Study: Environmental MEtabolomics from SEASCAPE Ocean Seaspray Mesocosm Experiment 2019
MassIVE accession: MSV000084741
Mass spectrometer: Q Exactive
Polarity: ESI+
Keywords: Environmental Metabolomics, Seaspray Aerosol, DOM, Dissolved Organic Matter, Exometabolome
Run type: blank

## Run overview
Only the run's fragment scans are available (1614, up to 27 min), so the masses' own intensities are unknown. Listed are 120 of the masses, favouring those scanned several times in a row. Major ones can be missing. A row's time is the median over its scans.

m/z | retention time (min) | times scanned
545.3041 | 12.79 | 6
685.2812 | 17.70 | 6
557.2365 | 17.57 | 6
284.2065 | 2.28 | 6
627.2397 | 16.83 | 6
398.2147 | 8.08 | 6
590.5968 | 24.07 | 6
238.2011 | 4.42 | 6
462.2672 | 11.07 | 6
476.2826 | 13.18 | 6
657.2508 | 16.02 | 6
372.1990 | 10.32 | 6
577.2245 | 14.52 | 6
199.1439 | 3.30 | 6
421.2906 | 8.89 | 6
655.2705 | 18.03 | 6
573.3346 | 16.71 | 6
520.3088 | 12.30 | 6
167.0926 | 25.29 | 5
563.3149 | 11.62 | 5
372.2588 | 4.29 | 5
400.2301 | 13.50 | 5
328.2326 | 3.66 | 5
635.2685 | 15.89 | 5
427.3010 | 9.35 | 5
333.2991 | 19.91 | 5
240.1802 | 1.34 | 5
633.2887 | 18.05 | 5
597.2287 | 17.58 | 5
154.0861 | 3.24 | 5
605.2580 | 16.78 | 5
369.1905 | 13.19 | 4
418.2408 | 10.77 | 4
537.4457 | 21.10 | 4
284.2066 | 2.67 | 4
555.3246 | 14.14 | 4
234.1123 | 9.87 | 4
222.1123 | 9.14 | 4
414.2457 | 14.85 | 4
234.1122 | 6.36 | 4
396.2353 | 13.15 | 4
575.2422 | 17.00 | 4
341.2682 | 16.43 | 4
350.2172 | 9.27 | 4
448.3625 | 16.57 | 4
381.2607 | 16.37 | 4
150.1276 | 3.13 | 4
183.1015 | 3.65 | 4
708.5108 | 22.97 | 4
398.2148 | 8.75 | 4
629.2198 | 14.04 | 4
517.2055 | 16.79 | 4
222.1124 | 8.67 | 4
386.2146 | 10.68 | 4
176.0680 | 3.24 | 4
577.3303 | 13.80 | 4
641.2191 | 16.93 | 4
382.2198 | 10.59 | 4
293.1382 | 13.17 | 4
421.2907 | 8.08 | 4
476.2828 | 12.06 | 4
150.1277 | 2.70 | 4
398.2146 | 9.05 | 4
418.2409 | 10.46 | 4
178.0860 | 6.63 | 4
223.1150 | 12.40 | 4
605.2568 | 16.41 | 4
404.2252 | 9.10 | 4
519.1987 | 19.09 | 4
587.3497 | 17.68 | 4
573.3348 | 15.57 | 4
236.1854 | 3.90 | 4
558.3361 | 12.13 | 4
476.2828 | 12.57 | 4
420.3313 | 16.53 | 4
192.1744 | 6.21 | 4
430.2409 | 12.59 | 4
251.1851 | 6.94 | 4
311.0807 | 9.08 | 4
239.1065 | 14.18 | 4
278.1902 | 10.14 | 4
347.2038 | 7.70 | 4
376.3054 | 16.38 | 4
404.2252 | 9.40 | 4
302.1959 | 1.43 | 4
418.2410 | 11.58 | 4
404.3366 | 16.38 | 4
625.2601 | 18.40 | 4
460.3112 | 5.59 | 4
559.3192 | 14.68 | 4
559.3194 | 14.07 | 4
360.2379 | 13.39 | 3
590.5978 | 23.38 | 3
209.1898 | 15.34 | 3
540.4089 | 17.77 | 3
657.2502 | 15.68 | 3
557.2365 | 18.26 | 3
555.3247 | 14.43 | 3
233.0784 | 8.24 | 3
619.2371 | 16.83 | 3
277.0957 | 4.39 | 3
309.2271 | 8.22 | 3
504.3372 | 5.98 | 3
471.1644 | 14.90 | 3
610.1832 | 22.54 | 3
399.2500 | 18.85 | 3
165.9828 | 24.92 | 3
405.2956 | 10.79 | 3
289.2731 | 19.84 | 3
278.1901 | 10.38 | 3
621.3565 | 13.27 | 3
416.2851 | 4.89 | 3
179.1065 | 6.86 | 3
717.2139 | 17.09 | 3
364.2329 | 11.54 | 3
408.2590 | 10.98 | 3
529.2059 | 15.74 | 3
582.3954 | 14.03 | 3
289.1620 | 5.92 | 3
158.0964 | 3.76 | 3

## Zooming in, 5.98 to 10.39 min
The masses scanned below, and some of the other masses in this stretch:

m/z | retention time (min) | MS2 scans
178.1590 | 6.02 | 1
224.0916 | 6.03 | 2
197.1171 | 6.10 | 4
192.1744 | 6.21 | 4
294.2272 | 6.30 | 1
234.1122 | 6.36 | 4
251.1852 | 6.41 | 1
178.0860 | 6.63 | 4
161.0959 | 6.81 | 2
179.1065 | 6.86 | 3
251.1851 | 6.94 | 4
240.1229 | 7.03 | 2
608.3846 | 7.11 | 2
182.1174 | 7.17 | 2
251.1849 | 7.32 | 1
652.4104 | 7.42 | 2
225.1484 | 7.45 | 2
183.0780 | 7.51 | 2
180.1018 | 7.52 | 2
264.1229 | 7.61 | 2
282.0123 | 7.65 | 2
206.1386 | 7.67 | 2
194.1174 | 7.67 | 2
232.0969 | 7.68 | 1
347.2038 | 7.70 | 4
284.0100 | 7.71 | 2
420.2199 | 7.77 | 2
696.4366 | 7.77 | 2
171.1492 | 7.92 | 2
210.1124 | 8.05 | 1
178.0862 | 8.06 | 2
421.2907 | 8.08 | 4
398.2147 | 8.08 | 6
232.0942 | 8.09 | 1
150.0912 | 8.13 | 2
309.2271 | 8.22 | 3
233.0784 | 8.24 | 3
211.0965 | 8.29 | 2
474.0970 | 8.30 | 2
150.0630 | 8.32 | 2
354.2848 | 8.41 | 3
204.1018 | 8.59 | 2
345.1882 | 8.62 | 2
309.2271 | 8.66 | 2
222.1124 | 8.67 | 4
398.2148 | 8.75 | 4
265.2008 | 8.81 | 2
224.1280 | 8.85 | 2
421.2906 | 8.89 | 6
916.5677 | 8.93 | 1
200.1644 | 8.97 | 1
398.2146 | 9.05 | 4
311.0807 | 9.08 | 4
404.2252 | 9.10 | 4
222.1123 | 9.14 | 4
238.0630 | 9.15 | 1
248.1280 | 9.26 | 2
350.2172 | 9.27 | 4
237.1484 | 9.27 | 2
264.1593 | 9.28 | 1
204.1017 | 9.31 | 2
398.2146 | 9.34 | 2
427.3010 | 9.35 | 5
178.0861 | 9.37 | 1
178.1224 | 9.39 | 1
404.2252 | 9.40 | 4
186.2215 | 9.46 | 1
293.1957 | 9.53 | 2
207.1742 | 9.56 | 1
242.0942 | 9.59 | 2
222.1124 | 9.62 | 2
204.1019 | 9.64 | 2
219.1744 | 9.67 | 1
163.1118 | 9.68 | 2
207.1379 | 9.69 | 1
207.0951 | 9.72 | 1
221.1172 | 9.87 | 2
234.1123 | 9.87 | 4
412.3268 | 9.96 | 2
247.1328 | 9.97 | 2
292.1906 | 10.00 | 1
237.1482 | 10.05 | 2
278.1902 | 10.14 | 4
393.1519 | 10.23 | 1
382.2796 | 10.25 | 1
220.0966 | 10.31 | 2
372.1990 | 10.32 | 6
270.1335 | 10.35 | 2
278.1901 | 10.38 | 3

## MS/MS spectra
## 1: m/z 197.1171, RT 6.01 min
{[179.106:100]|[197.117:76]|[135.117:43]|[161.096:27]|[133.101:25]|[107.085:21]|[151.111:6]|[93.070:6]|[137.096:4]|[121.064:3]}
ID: Neutral formula C11H16O3 ([M+H]+); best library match Loliolide, SMILES CC1(C)CC(O)CC2(C)OC(=O)C=C12.
Peak formulas, by exact mass: 93.070 C7H9+; 107.085 C8H11+; 121.064 C8H9O+; 133.101 C10H13+; 135.117 C10H15+; 137.096 C9H13O+; 151.111 C10H15O+; 161.096 C11H13O+; 179.106 C11H15O2+; 197.117 C11H17O3+ (precursor)

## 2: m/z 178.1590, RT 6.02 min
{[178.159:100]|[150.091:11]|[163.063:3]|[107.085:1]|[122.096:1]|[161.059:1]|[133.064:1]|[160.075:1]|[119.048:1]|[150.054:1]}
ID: Tentative composition C12H20N+. This scan alone may not settle the call.

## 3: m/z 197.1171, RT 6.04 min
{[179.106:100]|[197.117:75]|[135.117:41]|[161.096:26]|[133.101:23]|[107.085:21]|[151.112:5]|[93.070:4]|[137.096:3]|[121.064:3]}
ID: Putatively Loliolide (C11H16O3, [M+H]+): CC1(C)CC(O)CC2(C)OC(=O)C=C12.
Peak formulas, by exact mass: 93.070 C7H9+; 107.085 C8H11+; 121.064 C8H9O+; 133.101 C10H13+; 135.117 C10H15+; 137.096 C9H13O+; 151.112 C10H15O+; 161.096 C11H13O+; 179.106 C11H15O2+; 197.117 C11H17O3+ (precursor)

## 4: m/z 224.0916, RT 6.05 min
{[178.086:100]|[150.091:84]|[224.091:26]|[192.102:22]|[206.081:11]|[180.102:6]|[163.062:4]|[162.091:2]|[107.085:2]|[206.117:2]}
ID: Likely formula C11H13NO4 ([M+H]+, ion C11H14NO4+).
Peak formulas, by exact mass: 150.091 C9H12NO+; 178.086 C10H12NO2+; 180.102 C10H14NO2+; 206.081 C11H12NO3+; 224.091 C11H14NO4+ (precursor)

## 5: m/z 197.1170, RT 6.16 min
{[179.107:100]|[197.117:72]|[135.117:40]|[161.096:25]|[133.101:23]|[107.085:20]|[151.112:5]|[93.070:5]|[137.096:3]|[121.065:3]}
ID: Level 2: Loliolide | C11H16O3 | [M+H]+ | OC1CC(C)(C)C2=CC(=O)OC2(C)C1.
Peak formulas, by exact mass: 93.070 C7H9+; 107.085 C8H11+; 121.065 C8H9O+; 133.101 C10H13+; 135.117 C10H15+; 137.096 C9H13O+; 151.112 C10H15O+; 161.096 C11H13O+; 179.107 C11H15O2+; 197.117 C11H17O3+ (precursor)

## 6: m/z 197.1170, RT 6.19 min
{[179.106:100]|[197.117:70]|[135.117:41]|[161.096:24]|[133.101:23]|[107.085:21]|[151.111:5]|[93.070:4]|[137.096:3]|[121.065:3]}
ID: Loliolide, C11H16O3, [M+H]+, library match (level 2). SMILES C1(C)(C)CC(O)CC2(C)OC(=O)C=C12. Belongs to Benzofurans.
Peak formulas, by exact mass: 93.070 C7H9+; 107.085 C8H11+; 121.065 C8H9O+; 133.101 C10H13+; 135.117 C10H15+; 137.096 C9H13O+; 151.111 C10H15O+; 161.096 C11H13O+; 179.106 C11H15O2+; 197.117 C11H17O3+ (precursor)

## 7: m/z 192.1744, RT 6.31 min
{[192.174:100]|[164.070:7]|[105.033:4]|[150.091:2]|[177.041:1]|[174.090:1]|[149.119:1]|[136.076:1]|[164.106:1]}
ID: Unknown.

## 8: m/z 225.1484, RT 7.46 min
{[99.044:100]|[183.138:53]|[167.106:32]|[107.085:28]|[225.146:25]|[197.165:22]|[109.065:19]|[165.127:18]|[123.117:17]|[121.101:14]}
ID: The ion is C13H21O3+.
Peak formulas, by exact mass: 99.044 C5H7O2+; 107.085 C8H11+; 109.065 C7H9O+; 121.101 C9H13+; 123.117 C9H15+; 165.127 C11H17O+; 167.106 C10H15O2+; 183.138 C11H19O2+; 225.146 C13H21O3+ (precursor)

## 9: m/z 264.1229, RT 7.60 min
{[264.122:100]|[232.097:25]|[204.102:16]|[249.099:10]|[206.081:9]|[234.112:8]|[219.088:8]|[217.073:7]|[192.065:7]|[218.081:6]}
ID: The ion is C14H18NO4+.
Peak formulas, by exact mass: 192.065 C10H10NO3+; 204.102 C12H14NO2+; 206.081 C11H12NO3+; 217.073 C12H11NO3+•; 218.081 C12H12NO3+; 219.088 C12H13NO3+•; 232.097 C13H14NO3+; 234.112 C13H16NO3+; 249.099 C13H15NO4+•; 264.122 C14H18NO4+ (precursor)

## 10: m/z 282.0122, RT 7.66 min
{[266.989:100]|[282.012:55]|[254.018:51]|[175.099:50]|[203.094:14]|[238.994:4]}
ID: Likely formula C12H12BrNO2 ([M+H]+, ion C12H13BrNO2+). Likely class: Indoles and derivatives.
Peak formulas, by exact mass: 175.099 C11H13NO+•; 203.094 C12H13NO2+•; 254.018 C11H13BrNO+; 266.989 C11H10BrNO2+•; 282.012 C12H13BrNO2+ (precursor)

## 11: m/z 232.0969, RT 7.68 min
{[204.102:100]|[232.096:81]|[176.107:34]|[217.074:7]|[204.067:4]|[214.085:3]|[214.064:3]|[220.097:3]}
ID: Tentative composition C13H14NO3+.
Peak formulas, by exact mass: 176.107 C11H14NO+; 204.102 C12H14NO2+; 232.096 C13H14NO3+ (precursor)

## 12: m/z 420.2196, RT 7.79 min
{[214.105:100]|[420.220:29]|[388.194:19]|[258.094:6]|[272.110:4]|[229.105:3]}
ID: Neutral losses: CH4O to 388.194. Candidate ion formulas, none certain: C17H35NNaO9+, score 0.37.

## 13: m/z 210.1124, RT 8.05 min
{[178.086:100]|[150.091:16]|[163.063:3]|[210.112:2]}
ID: Likely formula C11H15NO3 ([M+H]+, ion C11H16NO3+).
Peak formulas, by exact mass: 150.091 C9H12NO+; 178.086 C10H12NO2+; 210.112 C11H16NO3+ (precursor)

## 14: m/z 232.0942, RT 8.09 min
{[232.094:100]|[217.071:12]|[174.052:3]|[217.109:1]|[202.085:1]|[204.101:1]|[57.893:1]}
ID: Elutes with scan 13, and together they fit one molecule, C11H15NO3, as [M+H]+ there and [M+Na]+ here. So this ion is probably C11H15NNaO3+.
Peak formulas, by exact mass: 174.052 C8H9NNaO2+; 217.071 C10H12NNaO3+•; 232.094 C11H15NNaO3+ (precursor)

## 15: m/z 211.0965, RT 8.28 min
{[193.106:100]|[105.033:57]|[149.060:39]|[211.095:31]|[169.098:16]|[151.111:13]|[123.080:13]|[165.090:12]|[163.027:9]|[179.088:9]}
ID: Tentative composition C11H15O4+.
Possible structures for C11H14O4 [M+H]+ (probability): 2-(2-Hydroxyethoxy)ethyl benzoate, O=C(OCCOCCO)c1ccccc1, p=0.35; something else, p=0.65
Peak formulas, by exact mass: 105.033 C7H5O+; 123.080 C8H11O+; 149.060 C9H9O2+; 165.090 C10H13O2+; 211.095 C11H15O4+ (precursor)

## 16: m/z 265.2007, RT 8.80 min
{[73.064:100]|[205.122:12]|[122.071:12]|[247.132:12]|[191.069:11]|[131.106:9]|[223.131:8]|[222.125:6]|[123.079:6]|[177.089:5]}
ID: By mass alone: 122.071 C6H8N3+, 73.064 C4H9O+. Candidate ion formulas, none certain: C13H29O5+, score 0.23.

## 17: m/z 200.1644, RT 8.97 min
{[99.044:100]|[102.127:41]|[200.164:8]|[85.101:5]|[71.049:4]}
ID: Likely formula C11H21NO2 ([M+H]+, ion C11H22NO2+).
Possible structures for C11H21NO2 [M+H]+ (probability): N-hexyl-4-oxopentanamide, CCCCCCNC(=O)CCC(C)=O, p=0.43; something else, p=0.57
Peak formulas, by exact mass: 71.049 C4H7O+; 85.101 C6H13+; 99.044 C5H7O2+; 102.127 C6H16N+; 200.164 C11H22NO2+ (precursor)

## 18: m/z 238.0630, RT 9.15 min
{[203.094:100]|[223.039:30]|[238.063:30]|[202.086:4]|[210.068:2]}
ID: Likely formula C12H12ClNO2 ([M+H]+, ion C12H13ClNO2+).
Possible structures for C12H12ClNO2 [M+H]+ (probability): COc1cc2ccc(Cl)c(N)c2cc1OC (in silico), p=0.11; 3-chloro-6,7-dimethoxynaphthalen-1-amine, COc1cc2cc(Cl)cc(N)c2cc1OC, p=0.03; something else, p=0.86
Peak formulas, by exact mass: 202.086 C12H12NO2+; 203.094 C12H13NO2+•; 223.039 C11H10ClNO2+•; 238.063 C12H13ClNO2+ (precursor)

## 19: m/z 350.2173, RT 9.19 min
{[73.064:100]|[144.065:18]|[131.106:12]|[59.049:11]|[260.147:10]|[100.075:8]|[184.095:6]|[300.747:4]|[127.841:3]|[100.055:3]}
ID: By mass alone: 144.065 C6H10NO3+, 131.106 C7H15O2+, 73.064 C4H9O+, 59.049 C3H7O+. Candidate ion formulas, none certain: C16H32NO7+, score 0.49.

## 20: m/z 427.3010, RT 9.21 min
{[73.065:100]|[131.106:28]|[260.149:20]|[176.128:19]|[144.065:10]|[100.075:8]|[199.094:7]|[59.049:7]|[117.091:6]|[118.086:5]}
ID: By mass alone: 144.065 C6H10NO3+, 131.106 C7H15O2+, 118.086 C5H12NO2+, 117.091 C6H13O2+, 100.075 C5H10NO+, 73.065 C4H9O+, 59.049 C3H7O+.

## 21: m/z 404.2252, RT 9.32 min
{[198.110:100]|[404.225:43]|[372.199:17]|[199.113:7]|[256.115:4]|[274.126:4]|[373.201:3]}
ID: Neutral losses: CH4O to 372.199. Candidate ion formulas, none certain: C17H35NNaO8+, score 0.59. Top candidate: [M+Na]+ of C17H35NO8. If C17H35NNaO8+: fragment formulas: 372.199 C16H31NNaO7+, 256.115 C10H19NNaO5+, 198.110 C8H17NNaO3+.

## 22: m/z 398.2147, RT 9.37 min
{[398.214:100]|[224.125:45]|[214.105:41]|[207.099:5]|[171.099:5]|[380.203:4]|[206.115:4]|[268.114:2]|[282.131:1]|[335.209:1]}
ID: Likely formula C18H33NO7 ([M+Na]+, ion C18H33NNaO7+).
Peak formulas, by exact mass: 171.099 C7H16NaO3+; 206.115 C10H17NNaO2+; 207.099 C10H16NaO3+; 214.105 C8H17NNaO4+; 224.125 C10H19NNaO3+; 268.114 C11H19NNaO5+; 380.203 C18H31NNaO6+; 398.214 C18H33NNaO7+ (precursor)

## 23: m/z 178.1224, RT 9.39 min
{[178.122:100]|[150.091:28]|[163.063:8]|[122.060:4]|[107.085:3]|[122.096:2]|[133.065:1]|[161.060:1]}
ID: Likely formula C11H15NO ([M+H]+, ion C11H16NO+).
Peak formulas, by exact mass: 107.085 C8H11+; 122.060 C7H8NO+; 122.096 C8H12N+; 150.091 C9H12NO+; 178.122 C11H16NO+ (precursor)

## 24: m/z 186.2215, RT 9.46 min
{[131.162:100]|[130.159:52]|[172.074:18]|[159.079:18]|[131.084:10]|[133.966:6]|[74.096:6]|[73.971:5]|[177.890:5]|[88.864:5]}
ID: The ion is C12H28N+. Much of the strong signal is not assigned to this ion.

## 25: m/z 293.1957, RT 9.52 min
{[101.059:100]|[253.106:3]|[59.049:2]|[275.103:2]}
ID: By mass alone: 101.059 C5H9O2+. Candidate ion formulas, none certain: C14H29O6+, score 0.42.

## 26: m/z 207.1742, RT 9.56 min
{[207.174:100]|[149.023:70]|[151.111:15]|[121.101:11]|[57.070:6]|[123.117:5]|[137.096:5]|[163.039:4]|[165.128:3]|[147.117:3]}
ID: Likely formula C14H22O ([M+H]+, ion C14H23O+).

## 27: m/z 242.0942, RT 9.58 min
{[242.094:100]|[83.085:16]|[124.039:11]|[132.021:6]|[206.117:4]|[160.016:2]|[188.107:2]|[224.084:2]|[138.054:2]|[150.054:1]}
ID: Likely formula C12H16ClNO2 ([M+H]+, ion C12H17ClNO2+).
Peak formulas, by exact mass: 83.085 C6H11+; 124.039 C6H6NO2+; 132.021 C5H7ClNO+; 138.054 C7H8NO2+; 150.054 C8H8NO2+; 160.016 C6H7ClNO2+; 188.107 C12H14NO+; 206.117 C12H16NO2+; 224.084 C12H15ClNO+; 242.094 C12H17ClNO2+ (precursor)

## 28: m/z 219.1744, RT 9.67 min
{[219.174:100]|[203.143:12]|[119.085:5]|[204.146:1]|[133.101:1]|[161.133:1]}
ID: Likely formula C15H22O ([M+H]+, ion C15H23O+).
Peak formulas, by exact mass: 119.085 C9H11+; 133.101 C10H13+; 161.133 C12H17+; 203.143 C14H19O+; 219.174 C15H23O+ (precursor)

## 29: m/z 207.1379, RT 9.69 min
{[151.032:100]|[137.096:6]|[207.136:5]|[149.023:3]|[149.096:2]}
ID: Tentative composition C13H19O2+. This scan alone may not settle the call. Much of the strong signal is not assigned to this ion.

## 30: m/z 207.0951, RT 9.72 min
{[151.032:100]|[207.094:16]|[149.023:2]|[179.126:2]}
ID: Likely formula C11H14N2S ([M+H]+, ion C11H15N2S+).
Possible structures for C11H14N2S [M+H]+ (probability): 2-butylsulfanyl-1H-benzimidazole, CCCCSc1nc2ccccc2[nH]1, p=0.10; something else, p=0.90
Peak formulas, by exact mass: 151.032 C7H7N2S+; 207.094 C11H15N2S+ (precursor)

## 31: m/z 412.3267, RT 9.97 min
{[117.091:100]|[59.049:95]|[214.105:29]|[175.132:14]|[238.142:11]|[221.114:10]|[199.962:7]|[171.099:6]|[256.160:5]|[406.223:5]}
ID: Likely formula C20H42O7 ([M+NH4]+, ion C20H46NO7+). Likely class: Organooxygen compounds. This scan alone may not settle the call.
Possible structures for C20H42O7 [M+NH4]+ (probability): CCOC(C)COC(C)COC(C)COC(C)COC(C)COC(C)CO, p=0.25; CCOCC(C)OCC(C)OCC(C)OCC(C)OCC(C)OCC(C)O, p=0.25; something else, p=0.50
Peak formulas, by exact mass: 59.049 C3H7O+; 117.091 C6H13O2+; 175.132 C9H19O3+

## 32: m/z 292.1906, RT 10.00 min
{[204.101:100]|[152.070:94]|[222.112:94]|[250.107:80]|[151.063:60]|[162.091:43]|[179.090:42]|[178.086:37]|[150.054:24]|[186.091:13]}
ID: The ion is C17H26NO3+.
Peak formulas, by exact mass: 150.054 C8H8NO2+; 151.063 C8H9NO2+•; 152.070 C8H10NO2+; 162.091 C10H12NO+; 178.086 C10H12NO2+; 204.101 C12H14NO2+; 222.112 C12H16NO3+

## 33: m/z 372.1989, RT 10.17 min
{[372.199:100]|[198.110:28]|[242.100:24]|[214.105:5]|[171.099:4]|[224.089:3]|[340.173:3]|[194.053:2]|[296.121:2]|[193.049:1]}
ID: Neutral losses: CH4O to 340.173. Candidate ion formulas, none certain: C16H31NNaO7+, score 0.29.

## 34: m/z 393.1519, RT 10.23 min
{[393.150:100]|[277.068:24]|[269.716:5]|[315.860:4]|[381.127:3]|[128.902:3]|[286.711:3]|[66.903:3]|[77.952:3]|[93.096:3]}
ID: Tentative composition C18H26NaO8+. This scan alone may not settle the call.

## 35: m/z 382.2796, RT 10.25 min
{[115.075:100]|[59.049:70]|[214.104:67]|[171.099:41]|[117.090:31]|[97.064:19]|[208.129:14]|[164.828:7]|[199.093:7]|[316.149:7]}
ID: Tentative composition C18H40NO7+.
Possible structures for C18H36O7 [M+NH4]+ (probability): CCOCCOC(CC(CC)OCCOC)OCCCCCC(=O)O, p=0.12; CC(O)COC(C)COCC(C)OCC(C)OCC1COC(C)(C)O1, p=0.06; something else, p=0.82
Peak formulas, by exact mass: 59.049 C3H7O+; 97.064 C6H9O+; 115.075 C6H11O2+; 117.090 C6H13O2+

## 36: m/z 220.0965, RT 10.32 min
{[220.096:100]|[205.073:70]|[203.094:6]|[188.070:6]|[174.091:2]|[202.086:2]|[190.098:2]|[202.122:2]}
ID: The ion is C12H14NO3+.
Peak formulas, by exact mass: 188.070 C11H10NO2+; 205.073 C11H11NO3+•; 220.096 C12H14NO3+ (precursor)

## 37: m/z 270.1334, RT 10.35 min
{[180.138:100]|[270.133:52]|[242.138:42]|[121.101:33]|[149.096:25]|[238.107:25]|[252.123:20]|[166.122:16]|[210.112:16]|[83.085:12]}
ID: The ion is C13H20NO5+.
Peak formulas, by exact mass: 83.085 C6H11+; 121.101 C9H13+; 149.096 C10H13O+; 166.122 C10H16NO+; 180.138 C11H18NO+; 210.112 C11H16NO3+; 238.107 C12H16NO4+; 242.138 C12H20NO4+; 252.123 C13H18NO4+; 270.133 C13H20NO5+ (precursor)

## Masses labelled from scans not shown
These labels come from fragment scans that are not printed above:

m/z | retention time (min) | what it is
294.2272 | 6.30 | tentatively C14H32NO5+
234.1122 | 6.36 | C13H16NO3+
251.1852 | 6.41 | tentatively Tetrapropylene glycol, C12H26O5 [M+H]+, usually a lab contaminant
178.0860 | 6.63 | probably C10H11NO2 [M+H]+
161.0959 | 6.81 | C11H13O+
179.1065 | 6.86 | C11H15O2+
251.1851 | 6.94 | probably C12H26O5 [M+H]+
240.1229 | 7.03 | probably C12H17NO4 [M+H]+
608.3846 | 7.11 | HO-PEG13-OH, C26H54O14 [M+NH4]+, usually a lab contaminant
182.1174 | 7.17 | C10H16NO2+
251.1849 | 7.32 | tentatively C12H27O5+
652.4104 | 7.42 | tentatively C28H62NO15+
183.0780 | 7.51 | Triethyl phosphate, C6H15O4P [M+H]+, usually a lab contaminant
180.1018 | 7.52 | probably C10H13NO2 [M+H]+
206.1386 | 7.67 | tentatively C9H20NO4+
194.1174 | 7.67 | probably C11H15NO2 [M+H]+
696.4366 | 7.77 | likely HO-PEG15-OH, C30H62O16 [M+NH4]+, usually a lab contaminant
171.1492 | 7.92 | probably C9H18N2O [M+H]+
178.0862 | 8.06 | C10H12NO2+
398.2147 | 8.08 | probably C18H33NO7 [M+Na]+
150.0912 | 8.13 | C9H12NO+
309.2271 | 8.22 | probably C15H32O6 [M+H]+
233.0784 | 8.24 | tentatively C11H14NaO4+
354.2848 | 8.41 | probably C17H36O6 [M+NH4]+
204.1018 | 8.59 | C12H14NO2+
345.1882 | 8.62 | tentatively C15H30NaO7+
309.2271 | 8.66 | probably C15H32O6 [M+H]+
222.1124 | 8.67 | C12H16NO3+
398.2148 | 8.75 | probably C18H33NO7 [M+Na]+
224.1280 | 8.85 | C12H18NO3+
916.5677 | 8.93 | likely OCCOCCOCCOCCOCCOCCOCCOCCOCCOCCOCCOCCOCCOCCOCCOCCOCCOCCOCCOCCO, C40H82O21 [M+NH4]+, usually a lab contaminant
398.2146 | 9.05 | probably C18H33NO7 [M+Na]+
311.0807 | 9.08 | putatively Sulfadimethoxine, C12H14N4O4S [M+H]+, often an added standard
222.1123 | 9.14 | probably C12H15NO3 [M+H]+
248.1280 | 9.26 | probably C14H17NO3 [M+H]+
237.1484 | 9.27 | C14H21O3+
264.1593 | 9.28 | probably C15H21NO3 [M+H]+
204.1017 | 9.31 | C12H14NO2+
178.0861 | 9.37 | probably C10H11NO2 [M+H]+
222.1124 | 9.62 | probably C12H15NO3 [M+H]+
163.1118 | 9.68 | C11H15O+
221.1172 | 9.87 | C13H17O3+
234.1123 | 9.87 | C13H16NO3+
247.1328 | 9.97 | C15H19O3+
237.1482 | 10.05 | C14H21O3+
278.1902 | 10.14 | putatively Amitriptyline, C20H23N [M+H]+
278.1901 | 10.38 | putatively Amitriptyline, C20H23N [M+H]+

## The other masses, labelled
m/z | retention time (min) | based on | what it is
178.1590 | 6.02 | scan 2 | tentatively C12H20N+
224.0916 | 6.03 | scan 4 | probably C11H13NO4 [M+H]+
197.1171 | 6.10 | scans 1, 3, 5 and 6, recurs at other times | putatively Loliolide, C11H16O3 [M+H]+ (perhaps background, or a peak's tail)
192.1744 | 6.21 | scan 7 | no label
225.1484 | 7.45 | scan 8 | C13H21O3+
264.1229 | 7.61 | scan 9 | C14H18NO4+
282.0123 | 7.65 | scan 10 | probably C12H12BrNO2 [M+H]+
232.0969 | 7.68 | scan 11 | tentatively C13H14NO3+
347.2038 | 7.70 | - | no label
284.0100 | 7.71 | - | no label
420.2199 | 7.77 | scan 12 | no label
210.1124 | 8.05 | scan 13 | probably C11H15NO3 [M+H]+
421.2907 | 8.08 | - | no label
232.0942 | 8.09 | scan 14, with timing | probably [M+Na]+ of the molecule that gives 210.1124 (C11H15NO3)
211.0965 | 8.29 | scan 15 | tentatively C11H15O4+
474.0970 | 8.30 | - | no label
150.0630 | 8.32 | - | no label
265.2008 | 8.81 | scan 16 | no label
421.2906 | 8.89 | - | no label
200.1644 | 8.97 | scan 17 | probably C11H21NO2 [M+H]+
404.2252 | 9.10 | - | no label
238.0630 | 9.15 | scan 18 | probably C12H12ClNO2 [M+H]+
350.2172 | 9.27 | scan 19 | no label
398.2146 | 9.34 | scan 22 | probably C18H33NO7 [M+Na]+
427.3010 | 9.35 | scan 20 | no label
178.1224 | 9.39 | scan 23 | probably C11H15NO [M+H]+
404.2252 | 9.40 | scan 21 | no label
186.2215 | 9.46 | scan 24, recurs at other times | probably C12H28N+ (the spectrum may be mixed) (perhaps background, or a peak's tail)
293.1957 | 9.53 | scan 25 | no label
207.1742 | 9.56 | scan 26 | probably C14H22O [M+H]+
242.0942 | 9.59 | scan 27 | probably C12H16ClNO2 [M+H]+
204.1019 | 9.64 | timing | probably [M+H-H2O]+ of the molecule that gives 222.1124 (C12H15NO3)
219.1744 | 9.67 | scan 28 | probably C15H22O [M+H]+
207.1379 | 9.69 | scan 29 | tentatively C13H19O2+ (the spectrum may be mixed)
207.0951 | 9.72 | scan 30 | probably C11H14N2S [M+H]+
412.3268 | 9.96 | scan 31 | probably C20H42O7 [M+NH4]+
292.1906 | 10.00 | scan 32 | C17H26NO3+
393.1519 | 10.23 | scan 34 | tentatively C18H26NaO8+
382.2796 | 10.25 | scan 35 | tentatively C18H40NO7+
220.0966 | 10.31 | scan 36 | C12H14NO3+
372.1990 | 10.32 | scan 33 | no label
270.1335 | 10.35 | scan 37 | C13H20NO5+

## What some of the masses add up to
- At 8.05 min, 2 masses probably come from one molecule, C11H15NO3: 210.1124 [M+H]+ and 232.0942 [M+Na]+.
- At 9.62 min, 2 masses probably come from one molecule, C12H15NO3: 222.1124 [M+H]+ and 204.1019 [M+H-H2O]+.